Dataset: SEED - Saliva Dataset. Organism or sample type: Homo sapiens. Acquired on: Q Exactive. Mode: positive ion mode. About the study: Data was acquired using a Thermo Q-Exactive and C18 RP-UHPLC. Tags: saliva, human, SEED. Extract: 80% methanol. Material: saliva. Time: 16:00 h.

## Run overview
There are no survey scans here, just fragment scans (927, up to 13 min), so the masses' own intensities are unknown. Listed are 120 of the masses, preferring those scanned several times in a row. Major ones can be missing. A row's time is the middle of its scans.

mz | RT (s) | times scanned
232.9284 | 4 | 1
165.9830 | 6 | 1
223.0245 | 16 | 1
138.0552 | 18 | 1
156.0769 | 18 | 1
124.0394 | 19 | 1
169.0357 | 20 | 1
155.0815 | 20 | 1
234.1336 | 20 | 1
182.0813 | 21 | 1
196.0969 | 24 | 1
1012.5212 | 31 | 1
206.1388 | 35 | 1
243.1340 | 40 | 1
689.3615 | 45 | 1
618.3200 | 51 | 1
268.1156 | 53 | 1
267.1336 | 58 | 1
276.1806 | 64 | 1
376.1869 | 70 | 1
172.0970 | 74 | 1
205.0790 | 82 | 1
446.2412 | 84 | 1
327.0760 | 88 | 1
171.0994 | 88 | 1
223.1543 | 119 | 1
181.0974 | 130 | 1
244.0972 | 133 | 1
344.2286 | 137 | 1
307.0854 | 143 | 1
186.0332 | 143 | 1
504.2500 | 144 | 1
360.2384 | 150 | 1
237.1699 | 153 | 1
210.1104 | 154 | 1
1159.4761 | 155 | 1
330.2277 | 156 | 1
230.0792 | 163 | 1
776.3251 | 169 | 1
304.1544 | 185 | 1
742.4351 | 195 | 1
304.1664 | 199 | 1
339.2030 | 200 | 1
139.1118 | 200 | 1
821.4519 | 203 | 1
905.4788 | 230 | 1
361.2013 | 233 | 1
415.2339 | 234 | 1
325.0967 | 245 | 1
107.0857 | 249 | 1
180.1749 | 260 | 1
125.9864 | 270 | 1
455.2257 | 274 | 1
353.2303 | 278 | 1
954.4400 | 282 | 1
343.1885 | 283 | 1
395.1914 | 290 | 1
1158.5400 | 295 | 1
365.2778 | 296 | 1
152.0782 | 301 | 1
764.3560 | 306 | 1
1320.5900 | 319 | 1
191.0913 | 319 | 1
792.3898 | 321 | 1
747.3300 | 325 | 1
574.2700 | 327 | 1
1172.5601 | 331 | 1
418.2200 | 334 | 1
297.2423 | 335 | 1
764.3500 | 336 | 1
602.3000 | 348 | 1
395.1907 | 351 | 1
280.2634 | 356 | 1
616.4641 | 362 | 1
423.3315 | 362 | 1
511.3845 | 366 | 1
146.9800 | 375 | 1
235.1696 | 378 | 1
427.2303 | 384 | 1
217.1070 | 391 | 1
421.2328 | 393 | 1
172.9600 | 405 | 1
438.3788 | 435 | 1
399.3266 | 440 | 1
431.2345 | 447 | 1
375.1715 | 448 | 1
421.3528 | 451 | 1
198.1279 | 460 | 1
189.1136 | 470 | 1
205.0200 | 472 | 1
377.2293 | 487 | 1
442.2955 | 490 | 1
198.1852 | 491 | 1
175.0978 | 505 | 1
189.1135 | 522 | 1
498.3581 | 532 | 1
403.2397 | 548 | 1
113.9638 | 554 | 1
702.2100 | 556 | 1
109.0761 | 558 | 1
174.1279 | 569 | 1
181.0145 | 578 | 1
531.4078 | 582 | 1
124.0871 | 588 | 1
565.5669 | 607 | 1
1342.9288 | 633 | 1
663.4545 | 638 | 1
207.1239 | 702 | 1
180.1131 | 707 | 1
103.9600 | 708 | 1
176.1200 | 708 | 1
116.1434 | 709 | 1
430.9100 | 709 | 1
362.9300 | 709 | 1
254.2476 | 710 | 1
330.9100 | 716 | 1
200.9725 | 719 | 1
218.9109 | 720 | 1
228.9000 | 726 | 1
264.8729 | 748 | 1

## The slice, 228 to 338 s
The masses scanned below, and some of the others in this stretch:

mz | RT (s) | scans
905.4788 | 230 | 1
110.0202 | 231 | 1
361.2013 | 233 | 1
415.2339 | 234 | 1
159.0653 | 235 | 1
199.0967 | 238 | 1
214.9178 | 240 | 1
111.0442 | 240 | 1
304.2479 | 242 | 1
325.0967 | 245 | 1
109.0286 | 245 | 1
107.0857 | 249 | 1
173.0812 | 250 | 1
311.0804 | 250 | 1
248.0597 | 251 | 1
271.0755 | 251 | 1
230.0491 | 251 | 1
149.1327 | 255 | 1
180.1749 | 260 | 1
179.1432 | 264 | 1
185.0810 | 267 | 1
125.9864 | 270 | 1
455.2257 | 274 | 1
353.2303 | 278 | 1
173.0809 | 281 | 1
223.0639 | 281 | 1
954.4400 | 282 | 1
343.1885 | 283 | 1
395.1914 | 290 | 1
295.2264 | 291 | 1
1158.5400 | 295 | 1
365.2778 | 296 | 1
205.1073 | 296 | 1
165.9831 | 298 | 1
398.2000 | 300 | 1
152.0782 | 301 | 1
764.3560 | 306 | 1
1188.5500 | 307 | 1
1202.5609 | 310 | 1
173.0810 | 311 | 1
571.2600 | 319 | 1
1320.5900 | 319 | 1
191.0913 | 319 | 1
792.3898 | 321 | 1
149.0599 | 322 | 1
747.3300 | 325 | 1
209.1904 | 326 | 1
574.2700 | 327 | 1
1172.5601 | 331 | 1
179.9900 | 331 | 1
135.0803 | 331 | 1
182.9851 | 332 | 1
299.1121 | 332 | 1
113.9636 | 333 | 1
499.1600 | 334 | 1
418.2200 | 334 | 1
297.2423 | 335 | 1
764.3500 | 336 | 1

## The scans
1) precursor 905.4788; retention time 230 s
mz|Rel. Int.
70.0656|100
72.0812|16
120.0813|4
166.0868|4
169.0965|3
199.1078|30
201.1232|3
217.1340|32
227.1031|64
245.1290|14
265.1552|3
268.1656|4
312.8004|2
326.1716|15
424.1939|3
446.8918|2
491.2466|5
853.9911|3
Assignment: [M+H]+ of C46H64N8O11; a weak lead is CC(NC(=O)C(N)C(C)C)C(=O)N1CCCC1C(=O)NC(Cc1ccccc1)C(=O)N1CCCC1C(=O)NC(CCC(=O)O)C(=O)NC(C(=O)NC(Cc1ccccc1)C(=O)O)C(C)C or something close to it. Class: Carboxylic acids and derivatives.
Chance of each structure for C46H64N8O11 [M+H]+: 33% CC(NC(=O)C(N)C(C)C)C(=O)N1CCCC1C(=O)NC(Cc1ccccc1)C(=O)N1CCCC1C(=O)NC(CCC(=O)O)C(=O)NC(C(=O)NC(Cc1ccccc1)C(=O)O)C(C)C; 4% CC(NC(=O)C(NC(=O)C(N)Cc1ccccc1)C(C)C)C(=O)N1CCCC1C(=O)NC(Cc1ccccc1)C(=O)N1CCCC1C(=O)NC(CCC(=O)O)C(=O)NC(C(=O)O)C(C)C; 63% not listed
Fragment ions: 70.0656: C4H8N+; 72.0812: C4H10N+; 120.0813: C8H10N+; 199.1078: C9H15N2O3+; 217.1340: C13H17N2O+; 227.1031: C10H15N2O4+; 245.1290: C14H17N2O2+; 268.1656: C13H22N3O3+

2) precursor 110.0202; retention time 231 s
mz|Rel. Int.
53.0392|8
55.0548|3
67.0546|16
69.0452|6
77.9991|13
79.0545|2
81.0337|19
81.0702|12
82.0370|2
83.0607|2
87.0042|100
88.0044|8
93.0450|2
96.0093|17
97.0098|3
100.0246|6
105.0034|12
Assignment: Reads as inorganic or metal-containing ion. A better scan would help confirm this.

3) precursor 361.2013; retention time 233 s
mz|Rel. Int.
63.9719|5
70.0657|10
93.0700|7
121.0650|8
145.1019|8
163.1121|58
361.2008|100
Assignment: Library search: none. Formula: undetermined. Fragments with one fitting formula: 163.1121 C11H15O+, 145.1019 C11H13+, 121.0650 C8H9O+, 93.0700 C7H9+, 70.0657 C4H8N+. Possible markers: 70.0657 (proline immonium).

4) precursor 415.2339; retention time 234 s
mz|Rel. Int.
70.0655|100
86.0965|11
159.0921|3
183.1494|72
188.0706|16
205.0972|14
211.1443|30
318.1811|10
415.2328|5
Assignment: C22H31N4O4+; most likely C22H30N4O4 as [M+H]+. No structure assigned.
Chance of each structure for C22H30N4O4 [M+H]+: 23% CC(C)CC(NC(=O)C1CCCN1)C(=O)NC(Cc1c[nH]c2ccccc12)C(=O)O; 10% CCC(C)C(NC(=O)C1CCCN1)C(=O)NC(Cc1c[nH]c2ccccc12)C(=O)O; 67% not listed
Fragment ions: 70.0655: C4H8N+; 86.0965: C5H12N+; 183.1494: C10H19N2O+; 188.0706: C11H10NO2+; 205.0972: C11H13N2O2+; 211.1443: C11H19N2O2+; 318.1811: C17H24N3O3+ (loss of C5H7NO); 415.2328: precursor

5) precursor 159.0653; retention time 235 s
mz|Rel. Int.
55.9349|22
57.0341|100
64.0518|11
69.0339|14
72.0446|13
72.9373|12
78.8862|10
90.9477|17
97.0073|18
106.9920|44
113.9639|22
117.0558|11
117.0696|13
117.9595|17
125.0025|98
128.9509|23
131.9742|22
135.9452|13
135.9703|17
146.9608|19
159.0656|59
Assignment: Ion formula C7H11O4+; adduct and structure open. A better scan would help confirm this.

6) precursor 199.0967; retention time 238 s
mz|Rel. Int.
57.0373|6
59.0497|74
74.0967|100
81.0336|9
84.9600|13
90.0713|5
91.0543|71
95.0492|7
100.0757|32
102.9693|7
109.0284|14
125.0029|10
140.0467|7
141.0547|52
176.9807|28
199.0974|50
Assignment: C10H15O4+; most likely C10H14O4 as [M+H]+. No structure assigned.
Fragment ions: 59.0497: C3H7O+; 81.0336: C5H5O+; 91.0543: C7H7+; 95.0492: C6H7O+; 109.0284: C6H5O2+ (loss of C4H10O2); 141.0547: C7H9O3+ (loss of C3H6O); 199.0974: precursor

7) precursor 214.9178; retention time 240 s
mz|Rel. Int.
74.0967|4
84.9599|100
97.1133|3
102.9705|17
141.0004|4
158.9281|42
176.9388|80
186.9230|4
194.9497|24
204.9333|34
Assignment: Reads as inorganic or metal-containing ion.

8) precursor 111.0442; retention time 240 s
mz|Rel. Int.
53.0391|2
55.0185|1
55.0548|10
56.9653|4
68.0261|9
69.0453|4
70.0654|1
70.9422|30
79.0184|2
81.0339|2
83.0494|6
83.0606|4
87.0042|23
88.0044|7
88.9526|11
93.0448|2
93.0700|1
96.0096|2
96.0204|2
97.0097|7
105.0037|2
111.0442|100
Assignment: C6H7O2+; most likely C6H6O2 as [M+H]+. No structure assigned.

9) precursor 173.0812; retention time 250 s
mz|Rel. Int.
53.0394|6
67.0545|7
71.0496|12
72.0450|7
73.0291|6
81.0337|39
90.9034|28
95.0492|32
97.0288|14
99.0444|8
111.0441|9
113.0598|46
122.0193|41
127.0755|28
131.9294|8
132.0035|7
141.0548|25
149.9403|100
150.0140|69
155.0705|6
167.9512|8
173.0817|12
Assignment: Ion formula probably C8H13O4+. Some main peaks are unassigned, so the spectrum may be mixed.

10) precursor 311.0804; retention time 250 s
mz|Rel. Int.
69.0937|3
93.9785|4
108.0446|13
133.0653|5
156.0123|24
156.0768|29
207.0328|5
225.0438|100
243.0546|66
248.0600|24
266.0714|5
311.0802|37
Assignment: Ion formula probably C12H15N4O4S+.
Chance of each structure for C12H14N4O4S [M+H]+: 47% Sulfadimethoxine, COc1cc(NS(=O)(=O)c2ccc(N)cc2)nc(OC)n1; 4% Sulfadoxine, COc1ncnc(NS(=O)(=O)c2ccc(N)cc2)c1OC; 49% not listed
Fragment ions: 108.0446: C6H6NO+; 133.0653: C9H9O+; 156.0123: C6H6NO2S+; 156.0768: C6H10N3O2+; 207.0328: C8H7N4OS+; 225.0438: C8H9N4O2S+ (loss of C4H6O2); 243.0546: C8H11N4O3S+ (loss of C4H4O); 311.0802: precursor

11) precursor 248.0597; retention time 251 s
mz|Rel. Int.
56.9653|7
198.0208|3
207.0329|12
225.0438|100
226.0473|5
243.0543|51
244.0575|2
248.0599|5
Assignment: Reads as siloxane background ion.

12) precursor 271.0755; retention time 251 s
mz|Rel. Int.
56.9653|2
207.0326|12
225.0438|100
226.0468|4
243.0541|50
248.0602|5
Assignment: Reads as siloxane background ion.

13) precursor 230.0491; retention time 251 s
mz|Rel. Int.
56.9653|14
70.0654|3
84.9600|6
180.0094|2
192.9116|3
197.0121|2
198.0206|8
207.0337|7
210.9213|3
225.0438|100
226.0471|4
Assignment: Reads as siloxane background ion.

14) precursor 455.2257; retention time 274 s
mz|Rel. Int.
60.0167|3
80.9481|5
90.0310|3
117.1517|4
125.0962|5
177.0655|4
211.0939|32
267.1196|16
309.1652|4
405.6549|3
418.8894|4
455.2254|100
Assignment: Ion formula probably C21H36NaO9+.
Fragment ions: 125.0962: C8H13O+; 211.0939: C9H16NaO4+; 267.1196: C12H20NaO5+; 455.2254: precursor

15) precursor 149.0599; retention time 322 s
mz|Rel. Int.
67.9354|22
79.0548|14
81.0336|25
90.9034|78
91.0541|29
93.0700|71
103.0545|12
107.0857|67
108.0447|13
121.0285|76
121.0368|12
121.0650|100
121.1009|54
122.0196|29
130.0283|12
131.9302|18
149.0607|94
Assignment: Ion formula C9H9O2+; adduct and structure open. A better scan would help confirm this.
Chance of each structure for C9H10O3 [M+H-H2O]+: 7% 4-ethoxybenzoic acid, CCOc1ccc(C(=O)O)cc1; 3% Ethyl salicylate, CCOC(=O)c1ccccc1O; 90% not listed
Fragment ions: 79.0548: C6H7+ (loss of C3H2O2); 81.0336: C5H5O+ (loss of C4H4O); 91.0541: C7H7+ (loss of C2H2O2); 93.0700: C7H9+ (loss of C2O2); 103.0545: C8H7+ (loss of CH2O2); 121.0285: C7H5O2+ (loss of C2H4); 121.0650: C8H9O+ (loss of CO); 149.0607: precursor

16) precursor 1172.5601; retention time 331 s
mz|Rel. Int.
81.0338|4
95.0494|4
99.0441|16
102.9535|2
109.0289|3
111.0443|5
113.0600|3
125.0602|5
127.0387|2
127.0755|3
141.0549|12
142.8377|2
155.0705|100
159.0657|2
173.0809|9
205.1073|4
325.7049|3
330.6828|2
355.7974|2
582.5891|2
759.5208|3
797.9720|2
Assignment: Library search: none. Formula: undetermined. Fragments with one fitting formula: 155.0705 C8H11O3+, 141.0549 C7H9O3+, 111.0443 C6H7O2+, 99.0441 C5H7O2+.

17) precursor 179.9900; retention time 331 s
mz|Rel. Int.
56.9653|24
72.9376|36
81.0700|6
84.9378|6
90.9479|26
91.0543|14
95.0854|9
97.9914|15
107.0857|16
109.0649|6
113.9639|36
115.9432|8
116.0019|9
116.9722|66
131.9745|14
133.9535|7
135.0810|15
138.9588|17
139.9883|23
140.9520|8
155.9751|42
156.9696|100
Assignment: Reads as inorganic or metal-containing ion.

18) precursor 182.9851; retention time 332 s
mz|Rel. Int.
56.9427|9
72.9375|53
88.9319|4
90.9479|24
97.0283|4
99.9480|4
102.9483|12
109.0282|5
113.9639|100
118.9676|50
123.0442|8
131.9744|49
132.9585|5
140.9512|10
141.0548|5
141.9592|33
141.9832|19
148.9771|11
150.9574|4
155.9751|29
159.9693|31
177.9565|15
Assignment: Reads as inorganic or metal-containing ion.

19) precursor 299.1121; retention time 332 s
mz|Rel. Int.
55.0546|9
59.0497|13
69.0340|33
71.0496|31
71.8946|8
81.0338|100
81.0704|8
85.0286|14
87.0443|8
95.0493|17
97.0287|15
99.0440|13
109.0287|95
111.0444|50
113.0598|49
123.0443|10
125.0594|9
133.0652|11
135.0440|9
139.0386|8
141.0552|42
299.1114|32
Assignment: Ion formula probably C14H19O7+.
Fragment ions: 55.0546: C4H7+; 59.0497: C3H7O+; 69.0340: C4H5O+; 71.0496: C4H7O+; 81.0338: C5H5O+; 81.0704: C6H9+; 85.0286: C4H5O2+; 87.0443: C4H7O2+; 95.0493: C6H7O+; 97.0287: C5H5O2+; 99.0440: C5H7O2+; 109.0287: C6H5O2+; 111.0444: C6H7O2+; 113.0598: C6H9O2+; 123.0443: C7H7O2+; 125.0594: C7H9O2+; 133.0652: C9H9O+; 135.0440: C8H7O2+; 139.0386: C7H7O3+; 141.0552: C7H9O3+; 299.1114: precursor

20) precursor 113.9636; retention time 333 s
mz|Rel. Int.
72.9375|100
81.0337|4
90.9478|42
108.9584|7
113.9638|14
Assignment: Probably not a sample metabolite as such: iron adduct ion, FeC2H4NO+.

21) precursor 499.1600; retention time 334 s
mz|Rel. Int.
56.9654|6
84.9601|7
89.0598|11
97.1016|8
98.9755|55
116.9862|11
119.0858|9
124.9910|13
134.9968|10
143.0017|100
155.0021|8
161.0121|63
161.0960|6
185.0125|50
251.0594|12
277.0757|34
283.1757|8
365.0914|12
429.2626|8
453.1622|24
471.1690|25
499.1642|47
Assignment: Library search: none. Formula: undetermined. Fragments with one fitting formula: 119.0858 C9H11+, 97.1016 C7H13+, 89.0598 C4H9O2+.

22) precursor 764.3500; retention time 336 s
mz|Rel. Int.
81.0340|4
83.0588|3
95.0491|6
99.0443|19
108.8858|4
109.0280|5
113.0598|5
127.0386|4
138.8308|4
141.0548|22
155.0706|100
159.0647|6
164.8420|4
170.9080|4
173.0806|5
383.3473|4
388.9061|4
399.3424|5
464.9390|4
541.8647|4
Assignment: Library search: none. Formula: undetermined. Fragments with one fitting formula: 155.0706 C8H11O3+, 141.0548 C7H9O3+, 99.0443 C5H7O2+, 95.0491 C6H7O+.

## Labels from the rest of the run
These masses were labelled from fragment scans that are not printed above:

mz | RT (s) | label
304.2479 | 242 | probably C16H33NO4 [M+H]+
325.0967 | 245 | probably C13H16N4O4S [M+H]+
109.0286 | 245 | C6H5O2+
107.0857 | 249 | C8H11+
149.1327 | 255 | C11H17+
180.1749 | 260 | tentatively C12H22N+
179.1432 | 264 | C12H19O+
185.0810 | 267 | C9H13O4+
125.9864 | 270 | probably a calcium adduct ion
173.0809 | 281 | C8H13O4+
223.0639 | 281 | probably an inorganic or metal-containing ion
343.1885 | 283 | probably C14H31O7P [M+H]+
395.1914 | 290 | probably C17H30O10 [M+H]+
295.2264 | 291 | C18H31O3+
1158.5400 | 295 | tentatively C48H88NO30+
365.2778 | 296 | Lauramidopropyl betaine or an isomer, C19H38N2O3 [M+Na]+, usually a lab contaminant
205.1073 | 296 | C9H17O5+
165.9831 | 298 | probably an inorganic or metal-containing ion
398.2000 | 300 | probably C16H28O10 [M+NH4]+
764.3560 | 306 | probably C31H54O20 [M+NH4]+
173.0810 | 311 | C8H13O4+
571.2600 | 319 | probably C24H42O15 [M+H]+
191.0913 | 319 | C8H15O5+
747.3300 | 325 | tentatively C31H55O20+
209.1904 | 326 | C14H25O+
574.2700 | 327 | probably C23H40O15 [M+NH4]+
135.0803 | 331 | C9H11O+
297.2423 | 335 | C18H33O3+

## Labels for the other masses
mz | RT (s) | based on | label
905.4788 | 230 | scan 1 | tentatively CC(NC(=O)C(N)C(C)C)C(=O)N1CCCC1C(=O)NC(Cc1ccccc1)C(=O)N1CCCC1C(=O)NC(CCC(=O)O)C(=O)NC(C(=O)NC(Cc1ccccc1)C(=O)O)C(C)C or an isomer, C46H64N8O11 [M+H]+
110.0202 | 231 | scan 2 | probably an inorganic or metal-containing ion
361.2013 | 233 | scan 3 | unlabelled
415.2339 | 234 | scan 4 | probably C22H30N4O4 [M+H]+
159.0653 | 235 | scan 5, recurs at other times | probably C7H11O4+ (perhaps background, or a peak's tail)
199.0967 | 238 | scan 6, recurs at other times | probably C10H14O4 [M+H]+ (perhaps background, or a peak's tail)
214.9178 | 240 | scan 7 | probably an inorganic or metal-containing ion
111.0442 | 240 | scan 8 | probably C6H6O2 [M+H]+
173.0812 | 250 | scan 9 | tentatively C8H13O4+ (the spectrum may be mixed)
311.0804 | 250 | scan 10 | tentatively C12H15N4O4S+
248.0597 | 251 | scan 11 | probably a siloxane background ion
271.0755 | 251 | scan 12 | probably a siloxane background ion
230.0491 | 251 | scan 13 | probably a siloxane background ion
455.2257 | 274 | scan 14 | tentatively C21H36NaO9+
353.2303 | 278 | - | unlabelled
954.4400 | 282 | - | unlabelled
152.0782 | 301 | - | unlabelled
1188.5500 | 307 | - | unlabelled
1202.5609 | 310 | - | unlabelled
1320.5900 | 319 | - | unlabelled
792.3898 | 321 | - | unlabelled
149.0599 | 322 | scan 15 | probably C9H9O2+
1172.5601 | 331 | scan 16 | unlabelled
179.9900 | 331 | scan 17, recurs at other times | probably an inorganic or metal-containing ion (perhaps background, or a peak's tail)
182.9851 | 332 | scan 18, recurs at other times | probably an inorganic or metal-containing ion (perhaps background, or a peak's tail)
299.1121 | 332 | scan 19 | tentatively C14H19O7+
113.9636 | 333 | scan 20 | probably an iron adduct ion
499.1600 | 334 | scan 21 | unlabelled
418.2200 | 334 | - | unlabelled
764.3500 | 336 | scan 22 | unlabelled